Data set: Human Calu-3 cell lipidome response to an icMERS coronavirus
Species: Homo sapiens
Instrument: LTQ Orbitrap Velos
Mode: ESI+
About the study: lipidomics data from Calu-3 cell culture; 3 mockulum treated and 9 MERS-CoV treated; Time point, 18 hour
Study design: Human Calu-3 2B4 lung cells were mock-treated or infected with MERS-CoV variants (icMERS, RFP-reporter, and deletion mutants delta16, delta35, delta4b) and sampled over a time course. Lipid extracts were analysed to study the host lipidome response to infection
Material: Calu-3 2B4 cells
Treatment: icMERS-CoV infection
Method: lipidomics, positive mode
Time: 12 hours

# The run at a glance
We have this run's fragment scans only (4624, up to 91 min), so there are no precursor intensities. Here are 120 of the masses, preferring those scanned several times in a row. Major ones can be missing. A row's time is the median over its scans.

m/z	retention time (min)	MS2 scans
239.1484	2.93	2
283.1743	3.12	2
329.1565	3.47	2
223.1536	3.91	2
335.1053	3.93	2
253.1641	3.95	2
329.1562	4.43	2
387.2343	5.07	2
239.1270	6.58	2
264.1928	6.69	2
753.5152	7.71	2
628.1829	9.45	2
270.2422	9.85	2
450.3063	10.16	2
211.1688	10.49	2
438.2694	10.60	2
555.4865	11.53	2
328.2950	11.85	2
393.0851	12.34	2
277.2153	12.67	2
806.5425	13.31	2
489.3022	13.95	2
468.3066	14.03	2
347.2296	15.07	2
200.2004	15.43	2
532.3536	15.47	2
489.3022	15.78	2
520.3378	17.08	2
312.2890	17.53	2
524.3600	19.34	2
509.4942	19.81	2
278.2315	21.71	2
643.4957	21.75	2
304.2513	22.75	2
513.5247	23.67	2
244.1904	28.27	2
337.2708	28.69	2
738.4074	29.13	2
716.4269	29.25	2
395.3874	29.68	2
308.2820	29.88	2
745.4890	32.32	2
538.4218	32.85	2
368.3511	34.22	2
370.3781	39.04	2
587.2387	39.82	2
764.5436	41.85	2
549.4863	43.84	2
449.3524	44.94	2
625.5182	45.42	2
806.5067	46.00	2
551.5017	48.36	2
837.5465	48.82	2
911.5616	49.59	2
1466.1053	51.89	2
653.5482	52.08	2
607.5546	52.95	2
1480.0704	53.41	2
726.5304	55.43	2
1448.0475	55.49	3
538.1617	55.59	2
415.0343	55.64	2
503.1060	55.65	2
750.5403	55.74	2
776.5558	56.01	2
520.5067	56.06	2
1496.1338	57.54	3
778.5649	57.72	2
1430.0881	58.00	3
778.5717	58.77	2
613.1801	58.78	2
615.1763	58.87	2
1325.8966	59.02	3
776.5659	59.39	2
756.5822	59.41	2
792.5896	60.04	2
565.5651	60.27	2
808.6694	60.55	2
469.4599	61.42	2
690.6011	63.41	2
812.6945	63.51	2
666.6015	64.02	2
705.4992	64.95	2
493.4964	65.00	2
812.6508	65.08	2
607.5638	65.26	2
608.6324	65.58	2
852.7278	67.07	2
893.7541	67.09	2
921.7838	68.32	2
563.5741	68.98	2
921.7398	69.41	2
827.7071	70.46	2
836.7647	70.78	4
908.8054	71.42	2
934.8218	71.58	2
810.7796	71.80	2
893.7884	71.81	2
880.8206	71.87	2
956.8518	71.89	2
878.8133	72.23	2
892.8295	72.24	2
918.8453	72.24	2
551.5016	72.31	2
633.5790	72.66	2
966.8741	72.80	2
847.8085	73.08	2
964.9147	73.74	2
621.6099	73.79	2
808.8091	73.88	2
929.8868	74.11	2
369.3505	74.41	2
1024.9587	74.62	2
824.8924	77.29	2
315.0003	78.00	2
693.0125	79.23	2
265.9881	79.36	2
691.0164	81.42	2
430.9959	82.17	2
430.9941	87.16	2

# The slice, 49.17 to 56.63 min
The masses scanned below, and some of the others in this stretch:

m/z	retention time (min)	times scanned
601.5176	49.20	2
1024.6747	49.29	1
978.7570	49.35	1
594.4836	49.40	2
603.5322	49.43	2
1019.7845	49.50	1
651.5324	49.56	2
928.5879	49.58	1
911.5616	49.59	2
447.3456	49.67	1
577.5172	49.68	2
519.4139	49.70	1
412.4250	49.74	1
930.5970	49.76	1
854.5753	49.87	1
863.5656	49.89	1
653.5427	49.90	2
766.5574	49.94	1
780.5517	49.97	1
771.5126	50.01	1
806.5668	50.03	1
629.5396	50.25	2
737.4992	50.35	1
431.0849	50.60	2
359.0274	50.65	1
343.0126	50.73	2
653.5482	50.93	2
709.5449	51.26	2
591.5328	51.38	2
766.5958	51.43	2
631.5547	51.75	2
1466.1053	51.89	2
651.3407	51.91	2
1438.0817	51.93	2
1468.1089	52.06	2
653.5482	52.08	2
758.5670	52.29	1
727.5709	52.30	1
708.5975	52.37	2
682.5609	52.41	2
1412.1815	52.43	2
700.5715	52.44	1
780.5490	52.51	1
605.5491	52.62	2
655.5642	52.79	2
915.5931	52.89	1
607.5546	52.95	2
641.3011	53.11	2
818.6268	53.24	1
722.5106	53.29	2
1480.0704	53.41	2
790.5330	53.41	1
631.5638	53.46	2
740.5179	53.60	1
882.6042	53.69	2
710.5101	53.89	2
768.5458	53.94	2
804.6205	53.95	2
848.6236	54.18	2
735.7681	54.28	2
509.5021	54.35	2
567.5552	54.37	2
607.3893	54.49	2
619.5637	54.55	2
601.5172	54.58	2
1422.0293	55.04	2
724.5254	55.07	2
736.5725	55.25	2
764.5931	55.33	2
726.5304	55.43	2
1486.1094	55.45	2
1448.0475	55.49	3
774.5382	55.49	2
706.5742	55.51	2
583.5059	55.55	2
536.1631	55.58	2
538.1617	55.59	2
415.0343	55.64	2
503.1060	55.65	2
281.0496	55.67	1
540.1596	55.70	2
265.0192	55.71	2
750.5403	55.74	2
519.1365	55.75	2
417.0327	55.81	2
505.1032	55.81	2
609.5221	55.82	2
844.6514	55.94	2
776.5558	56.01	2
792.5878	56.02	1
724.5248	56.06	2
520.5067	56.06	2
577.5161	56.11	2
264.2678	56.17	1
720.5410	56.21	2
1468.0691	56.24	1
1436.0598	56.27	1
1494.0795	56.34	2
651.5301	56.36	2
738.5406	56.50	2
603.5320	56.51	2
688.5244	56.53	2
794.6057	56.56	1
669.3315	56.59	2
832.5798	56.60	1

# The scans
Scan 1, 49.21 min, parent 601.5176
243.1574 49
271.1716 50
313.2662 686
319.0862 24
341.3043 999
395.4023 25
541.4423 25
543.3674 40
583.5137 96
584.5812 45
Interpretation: Tentative composition C39H69O4+.
Assigned peaks: m/z 341.3043 C21H41O3+

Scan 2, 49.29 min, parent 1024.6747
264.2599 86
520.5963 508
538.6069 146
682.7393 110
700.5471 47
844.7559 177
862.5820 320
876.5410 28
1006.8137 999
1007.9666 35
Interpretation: Tentative composition C52H98NO18+. A better scan would help confirm this. Much of the strong signal is not assigned to this ion.

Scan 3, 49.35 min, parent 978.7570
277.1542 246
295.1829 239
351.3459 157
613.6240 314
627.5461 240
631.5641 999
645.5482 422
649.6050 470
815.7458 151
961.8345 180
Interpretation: Tentative composition C57H104NO11+. A better scan would help confirm this.

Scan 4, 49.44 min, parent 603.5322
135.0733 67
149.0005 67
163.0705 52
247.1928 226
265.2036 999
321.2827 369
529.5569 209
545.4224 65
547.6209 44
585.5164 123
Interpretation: Tentative composition C39H71O4+. A better scan would help confirm this.

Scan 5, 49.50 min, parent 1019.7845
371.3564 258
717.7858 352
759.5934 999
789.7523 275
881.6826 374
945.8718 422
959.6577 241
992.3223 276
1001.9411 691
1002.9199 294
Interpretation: Tentative composition C59H107N2O11+. This ion alone may not settle the call.

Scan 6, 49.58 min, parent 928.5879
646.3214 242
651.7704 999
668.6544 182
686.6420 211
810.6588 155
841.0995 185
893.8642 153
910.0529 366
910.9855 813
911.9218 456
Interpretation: Tentative composition C49H87NO13P+. Much of the strong signal is not assigned to this ion.

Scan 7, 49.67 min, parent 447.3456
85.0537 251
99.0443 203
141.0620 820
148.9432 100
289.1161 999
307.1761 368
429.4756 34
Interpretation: Tentative composition C28H47O4+. A better scan would help confirm this. Much of the strong signal is not assigned to this ion.

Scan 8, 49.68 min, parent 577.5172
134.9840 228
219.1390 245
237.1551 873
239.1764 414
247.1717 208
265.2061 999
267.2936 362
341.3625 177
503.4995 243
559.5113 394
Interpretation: Tentative composition C37H69O4+.

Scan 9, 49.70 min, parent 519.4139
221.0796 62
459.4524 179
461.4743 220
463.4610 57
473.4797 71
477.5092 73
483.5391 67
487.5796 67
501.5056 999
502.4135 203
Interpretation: Tentative composition C31H55N2O4+. A better scan would help confirm this.

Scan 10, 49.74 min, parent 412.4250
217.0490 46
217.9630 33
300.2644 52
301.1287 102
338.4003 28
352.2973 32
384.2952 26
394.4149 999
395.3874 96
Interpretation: Mass differences fit H2O to 394.4149. Tentative formulas, best first: C25H54N3O+ 0.10. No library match.

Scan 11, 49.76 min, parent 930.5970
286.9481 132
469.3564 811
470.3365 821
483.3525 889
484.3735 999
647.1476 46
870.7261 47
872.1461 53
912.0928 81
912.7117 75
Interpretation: Tentative composition C49H87NO13P+. What was isolated is the M+2 isotope of that ion. Confidence 0.60.

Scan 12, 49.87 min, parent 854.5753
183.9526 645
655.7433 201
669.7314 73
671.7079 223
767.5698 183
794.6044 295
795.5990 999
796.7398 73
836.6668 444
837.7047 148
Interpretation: Tentative composition C43H85NO13P+. This ion alone may not settle the call.

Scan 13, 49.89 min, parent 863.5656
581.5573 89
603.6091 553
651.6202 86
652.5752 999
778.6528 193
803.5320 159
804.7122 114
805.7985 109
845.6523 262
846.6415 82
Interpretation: Tentative composition C45H84O13P+. This ion alone may not settle the call.

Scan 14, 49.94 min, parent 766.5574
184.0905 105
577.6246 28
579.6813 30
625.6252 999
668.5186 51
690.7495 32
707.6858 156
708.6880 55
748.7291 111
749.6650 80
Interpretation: Tentative composition C40H81NO10P+. Much of the strong signal is not assigned to this ion.

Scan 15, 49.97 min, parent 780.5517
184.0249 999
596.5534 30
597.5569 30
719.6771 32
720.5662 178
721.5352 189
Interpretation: Likely the lipid PC 36:5 (C44H78NO8P, [M+H]+). This ion alone may not settle the call. Confidence 0.76.
Assigned peaks: m/z 184.0249 C7H6NO5+

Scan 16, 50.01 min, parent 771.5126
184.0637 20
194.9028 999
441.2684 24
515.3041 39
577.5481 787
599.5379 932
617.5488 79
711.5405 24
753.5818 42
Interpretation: Tentative composition C40H77NaO10P+. This ion alone may not settle the call. Confidence 0.72.
Assigned peaks: m/z 599.5379 C38H72NaO3+; m/z 617.5488 C38H74NaO4+

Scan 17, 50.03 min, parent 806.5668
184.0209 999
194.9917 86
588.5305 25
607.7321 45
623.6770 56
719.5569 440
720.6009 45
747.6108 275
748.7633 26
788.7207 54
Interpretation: Tentative composition C46H81NO8P+. A better scan would help confirm this.

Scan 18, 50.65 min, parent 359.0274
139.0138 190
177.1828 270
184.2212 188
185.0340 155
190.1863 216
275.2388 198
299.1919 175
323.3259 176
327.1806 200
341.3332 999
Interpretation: By mass alone: 139.0138 C5H3N2O3+. Formula: undetermined. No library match.

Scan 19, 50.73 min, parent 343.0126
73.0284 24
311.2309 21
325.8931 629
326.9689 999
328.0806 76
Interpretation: Likely inorganic or metal-containing ion. Confidence 0.65.

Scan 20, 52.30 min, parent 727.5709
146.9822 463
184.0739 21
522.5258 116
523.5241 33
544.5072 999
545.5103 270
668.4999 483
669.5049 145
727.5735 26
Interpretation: Likely formula C39H81N2O6P ([M+Na]+, ion C39H81N2NaO6P+). Confidence 0.93.
Assigned peaks: m/z 146.9822 C2H5NaO4P+; m/z 522.5258 C34H68NO2+; m/z 668.4999 C36H72NNaO6P+ loss of C3H9N; m/z 727.5735 C39H81N2NaO6P+ (precursor)

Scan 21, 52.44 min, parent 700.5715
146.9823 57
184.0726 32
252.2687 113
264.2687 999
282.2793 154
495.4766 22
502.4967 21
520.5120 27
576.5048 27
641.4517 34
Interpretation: [M+H]+ of HexCer 18:1;O2/16:0, C40H77NO8 (rule-based lipid annotation). Double-bond positions are not determined.
Assigned peaks: m/z 252.2687 C17H34N+; m/z 264.2687 C18H34N+; m/z 282.2793 C18H36NO+

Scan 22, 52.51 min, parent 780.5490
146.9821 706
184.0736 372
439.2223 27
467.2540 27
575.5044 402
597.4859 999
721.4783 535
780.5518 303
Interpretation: Likely formula C42H80NO8P ([M+Na]+, ion C42H80NNaO8P+). Confidence 0.96.
Assigned peaks: m/z 146.9821 C2H5NaO4P+; m/z 575.5044 C37H67O4+; m/z 721.4783 C39H71NaO8P+ loss of C3H9N; m/z 780.5518 C42H80NNaO8P+ (precursor)

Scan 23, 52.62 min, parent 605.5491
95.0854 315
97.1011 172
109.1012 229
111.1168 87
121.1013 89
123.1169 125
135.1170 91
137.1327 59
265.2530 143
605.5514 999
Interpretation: The ion is C39H73O4+. Confidence 1.00.
Assigned peaks: m/z 95.0854 C7H11+; m/z 97.1011 C7H13+; m/z 109.1012 C8H13+; m/z 111.1168 C8H15+; m/z 121.1013 C9H13+; m/z 123.1169 C9H15+; m/z 135.1170 C10H15+; m/z 137.1327 C10H17+; m/z 265.2530 C18H33O+; m/z 605.5514 C39H73O4+ (precursor)

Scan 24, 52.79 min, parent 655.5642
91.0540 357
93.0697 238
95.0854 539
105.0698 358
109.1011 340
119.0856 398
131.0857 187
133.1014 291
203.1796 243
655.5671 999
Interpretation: Likely formula C43H76O5 ([M+H-H2O]+, ion C43H75O4+). Confidence 0.97.
Assigned peaks: m/z 91.0540 C7H7+; m/z 93.0697 C7H9+; m/z 95.0854 C7H11+; m/z 105.0698 C8H9+; m/z 109.1011 C8H13+; m/z 119.0856 C9H11+; m/z 131.0857 C10H11+; m/z 133.1014 C10H13+; m/z 203.1796 C15H23+; m/z 655.5671 C43H75O4+ (precursor)

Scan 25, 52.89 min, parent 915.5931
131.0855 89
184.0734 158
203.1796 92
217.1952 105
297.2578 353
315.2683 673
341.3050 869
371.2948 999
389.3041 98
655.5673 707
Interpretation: Likely formula C49H87O13P ([M+H]+, ion C49H88O13P+). Confidence 0.99.
Assigned peaks: m/z 131.0855 C10H11+; m/z 203.1796 C15H23+; m/z 217.1952 C16H25+; m/z 297.2578 C22H33+; m/z 315.2683 C22H35O+; m/z 341.3050 C21H41O3+; m/z 371.2948 C25H39O2+; m/z 389.3041 C25H41O3+; m/z 655.5673 C43H75O4+

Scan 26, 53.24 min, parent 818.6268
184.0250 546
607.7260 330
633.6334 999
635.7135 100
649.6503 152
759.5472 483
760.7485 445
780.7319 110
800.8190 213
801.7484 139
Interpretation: Tentative composition C52H84NO6+.

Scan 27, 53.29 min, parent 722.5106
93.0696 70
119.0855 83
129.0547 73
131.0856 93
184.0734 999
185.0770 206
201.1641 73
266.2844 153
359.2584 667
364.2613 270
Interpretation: The ion is C41H73NO7P+. Confidence 1.00. Class: Glycerophospholipids.
Assigned peaks: m/z 93.0696 C7H9+; m/z 119.0855 C9H11+; m/z 129.0547 C6H9O3+; m/z 131.0856 C10H11+; m/z 184.0734 C5H15NO4P+; m/z 201.1641 C15H21+; m/z 266.2844 C18H36N+; m/z 359.2584 C23H35O3+; m/z 364.2613 C18H39NO4P+

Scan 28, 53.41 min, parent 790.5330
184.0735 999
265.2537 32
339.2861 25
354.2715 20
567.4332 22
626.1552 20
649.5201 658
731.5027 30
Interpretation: The ion is C45H77NO8P+. Confidence 1.00.
Assigned peaks: m/z 184.0735 C5H15NO4P+; m/z 649.5201 C43H69O4+

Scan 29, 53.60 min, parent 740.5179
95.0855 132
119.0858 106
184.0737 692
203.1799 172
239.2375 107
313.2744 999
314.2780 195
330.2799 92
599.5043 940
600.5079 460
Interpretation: The ion is C41H75NO8P+. Confidence 1.00.
Assigned peaks: m/z 95.0855 C7H11+; m/z 119.0858 C9H11+; m/z 184.0737 C5H15NO4P+; m/z 203.1799 C15H23+; m/z 239.2375 C16H31O+; m/z 313.2744 C19H37O3+; m/z 330.2799 C22H36NO+; m/z 599.5043 C39H67O4+

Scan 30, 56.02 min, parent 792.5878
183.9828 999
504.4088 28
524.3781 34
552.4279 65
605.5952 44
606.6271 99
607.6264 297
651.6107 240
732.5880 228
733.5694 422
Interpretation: Tentative composition C46H83NO7P+. A better scan would help confirm this. Much of the strong signal is not assigned to this ion.

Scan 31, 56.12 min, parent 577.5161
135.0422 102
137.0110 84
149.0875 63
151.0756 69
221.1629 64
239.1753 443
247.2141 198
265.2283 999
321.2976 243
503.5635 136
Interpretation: The ion is C37H69O4+. A better scan would help confirm this.

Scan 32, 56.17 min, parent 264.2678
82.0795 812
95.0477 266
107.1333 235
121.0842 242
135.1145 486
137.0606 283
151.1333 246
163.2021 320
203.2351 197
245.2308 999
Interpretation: Tentative composition C18H34N+. This ion alone may not settle the call.

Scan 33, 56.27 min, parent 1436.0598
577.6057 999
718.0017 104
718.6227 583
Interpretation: Tentative composition C78H153N2O16P2+. This ion alone may not settle the call. Much of the strong signal is not assigned to this ion.

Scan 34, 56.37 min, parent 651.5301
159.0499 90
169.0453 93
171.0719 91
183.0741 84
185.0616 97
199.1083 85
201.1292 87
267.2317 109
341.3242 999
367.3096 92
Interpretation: The ion is C43H71O4+. A better scan would help confirm this. Much of the strong signal is not assigned to this ion.

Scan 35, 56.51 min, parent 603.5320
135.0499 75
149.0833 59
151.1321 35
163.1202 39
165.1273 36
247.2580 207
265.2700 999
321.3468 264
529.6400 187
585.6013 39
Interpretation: Tentative composition C39H71O4+. Much of the strong signal is not assigned to this ion.

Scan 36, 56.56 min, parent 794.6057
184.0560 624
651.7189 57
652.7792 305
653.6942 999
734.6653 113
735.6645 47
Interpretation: Tentative composition C46H85NO7P+. A better scan would help confirm this. Much of the strong signal is not assigned to this ion.

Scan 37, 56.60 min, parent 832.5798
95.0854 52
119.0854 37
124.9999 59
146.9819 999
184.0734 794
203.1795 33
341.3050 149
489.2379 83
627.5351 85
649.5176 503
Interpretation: Likely formula C46H84NO8P ([M+Na]+, ion C46H84NNaO8P+). Confidence 0.73.
Assigned peaks: m/z 95.0854 C7H11+; m/z 146.9819 C2H5NaO4P+; m/z 341.3050 C21H41O3+; m/z 489.2379 C25H39NaO6P+

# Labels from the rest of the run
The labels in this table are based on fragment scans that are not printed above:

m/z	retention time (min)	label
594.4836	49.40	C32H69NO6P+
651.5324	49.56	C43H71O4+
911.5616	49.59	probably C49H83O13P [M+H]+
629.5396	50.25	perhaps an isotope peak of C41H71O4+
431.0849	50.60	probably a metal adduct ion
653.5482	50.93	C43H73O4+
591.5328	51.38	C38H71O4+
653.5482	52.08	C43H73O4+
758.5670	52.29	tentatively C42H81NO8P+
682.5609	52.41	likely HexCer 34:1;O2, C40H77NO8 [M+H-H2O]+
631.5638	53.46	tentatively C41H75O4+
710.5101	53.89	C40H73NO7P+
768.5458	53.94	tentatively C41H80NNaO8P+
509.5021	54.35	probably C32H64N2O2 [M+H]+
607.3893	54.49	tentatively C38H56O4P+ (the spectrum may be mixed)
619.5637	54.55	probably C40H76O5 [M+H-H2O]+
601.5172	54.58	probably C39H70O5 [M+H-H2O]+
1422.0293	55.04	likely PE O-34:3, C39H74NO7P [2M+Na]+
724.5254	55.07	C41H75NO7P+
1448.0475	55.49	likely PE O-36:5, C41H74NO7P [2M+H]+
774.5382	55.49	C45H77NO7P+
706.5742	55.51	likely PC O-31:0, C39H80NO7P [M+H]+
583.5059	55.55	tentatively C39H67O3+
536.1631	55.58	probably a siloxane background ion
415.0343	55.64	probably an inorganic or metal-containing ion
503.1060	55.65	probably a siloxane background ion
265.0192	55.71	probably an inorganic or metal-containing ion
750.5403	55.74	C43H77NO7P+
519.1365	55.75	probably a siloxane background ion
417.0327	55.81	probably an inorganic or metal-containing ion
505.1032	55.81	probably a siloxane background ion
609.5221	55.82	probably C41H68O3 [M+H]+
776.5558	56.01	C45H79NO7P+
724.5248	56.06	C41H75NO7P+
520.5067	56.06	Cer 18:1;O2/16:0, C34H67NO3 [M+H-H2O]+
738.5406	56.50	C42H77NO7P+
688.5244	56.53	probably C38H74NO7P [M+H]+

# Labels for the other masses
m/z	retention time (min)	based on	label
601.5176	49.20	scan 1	tentatively C39H69O4+
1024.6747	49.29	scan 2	tentatively C52H98NO18+ (the spectrum may be mixed)
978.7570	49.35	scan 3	tentatively C57H104NO11+
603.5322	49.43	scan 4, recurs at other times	tentatively C39H71O4+ (perhaps background, or a peak's tail)
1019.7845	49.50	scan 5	tentatively C59H107N2O11+
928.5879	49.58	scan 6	tentatively C49H87NO13P+ (the spectrum may be mixed)
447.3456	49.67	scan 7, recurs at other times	tentatively C28H47O4+ (the spectrum may be mixed) (perhaps background, or a peak's tail)
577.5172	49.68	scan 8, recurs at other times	tentatively C37H69O4+ (perhaps background, or a peak's tail)
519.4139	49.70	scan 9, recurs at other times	tentatively C31H55N2O4+ (perhaps background, or a peak's tail)
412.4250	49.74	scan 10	unknown
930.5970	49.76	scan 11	perhaps an isotope peak of C49H87NO13P+
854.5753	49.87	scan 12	tentatively C43H85NO13P+
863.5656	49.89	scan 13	tentatively C45H84O13P+
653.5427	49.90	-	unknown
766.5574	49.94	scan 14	tentatively C40H81NO10P+ (the spectrum may be mixed)
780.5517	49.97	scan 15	likely PC 36:5, C44H78NO8P [M+H]+
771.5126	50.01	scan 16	tentatively C40H77NaO10P+
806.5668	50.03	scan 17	tentatively C46H81NO8P+
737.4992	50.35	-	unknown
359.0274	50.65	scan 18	unknown
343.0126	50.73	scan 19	probably an inorganic or metal-containing ion
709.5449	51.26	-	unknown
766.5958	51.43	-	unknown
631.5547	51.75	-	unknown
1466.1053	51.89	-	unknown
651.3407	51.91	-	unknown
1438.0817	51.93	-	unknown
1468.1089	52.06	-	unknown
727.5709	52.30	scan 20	probably C39H81N2O6P [M+Na]+
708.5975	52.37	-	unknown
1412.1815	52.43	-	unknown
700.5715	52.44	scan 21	HexCer 18:1;O2/16:0, C40H77NO8 [M+H]+
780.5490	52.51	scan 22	probably C42H80NO8P [M+Na]+
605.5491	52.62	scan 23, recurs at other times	C39H73O4+ (perhaps background, or a peak's tail)
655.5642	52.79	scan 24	probably C43H76O5 [M+H-H2O]+
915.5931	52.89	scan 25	probably C49H87O13P [M+H]+
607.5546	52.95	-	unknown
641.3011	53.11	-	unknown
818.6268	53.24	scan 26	tentatively C52H84NO6+
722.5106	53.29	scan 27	C41H73NO7P+
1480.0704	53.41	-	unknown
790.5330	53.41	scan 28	C45H77NO8P+
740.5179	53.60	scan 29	C41H75NO8P+
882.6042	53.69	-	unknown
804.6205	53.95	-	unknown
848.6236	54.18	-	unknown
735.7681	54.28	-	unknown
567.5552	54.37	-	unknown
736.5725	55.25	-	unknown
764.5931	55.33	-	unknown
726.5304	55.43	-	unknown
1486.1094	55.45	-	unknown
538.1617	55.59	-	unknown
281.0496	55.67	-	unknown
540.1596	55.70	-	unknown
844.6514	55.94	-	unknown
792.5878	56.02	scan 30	tentatively C46H83NO7P+ (the spectrum may be mixed)
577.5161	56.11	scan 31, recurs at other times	probably C37H69O4+ (perhaps background, or a peak's tail)
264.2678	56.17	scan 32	tentatively C18H34N+
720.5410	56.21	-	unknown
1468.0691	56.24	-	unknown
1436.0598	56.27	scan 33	tentatively C78H153N2O16P2+ (the spectrum may be mixed)
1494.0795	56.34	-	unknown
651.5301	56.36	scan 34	probably C43H71O4+ (the spectrum may be mixed)
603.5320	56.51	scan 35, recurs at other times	tentatively C39H71O4+ (the spectrum may be mixed) (perhaps background, or a peak's tail)
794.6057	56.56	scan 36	tentatively C46H85NO7P+ (the spectrum may be mixed)
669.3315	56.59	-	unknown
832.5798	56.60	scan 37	probably C46H84NO8P [M+Na]+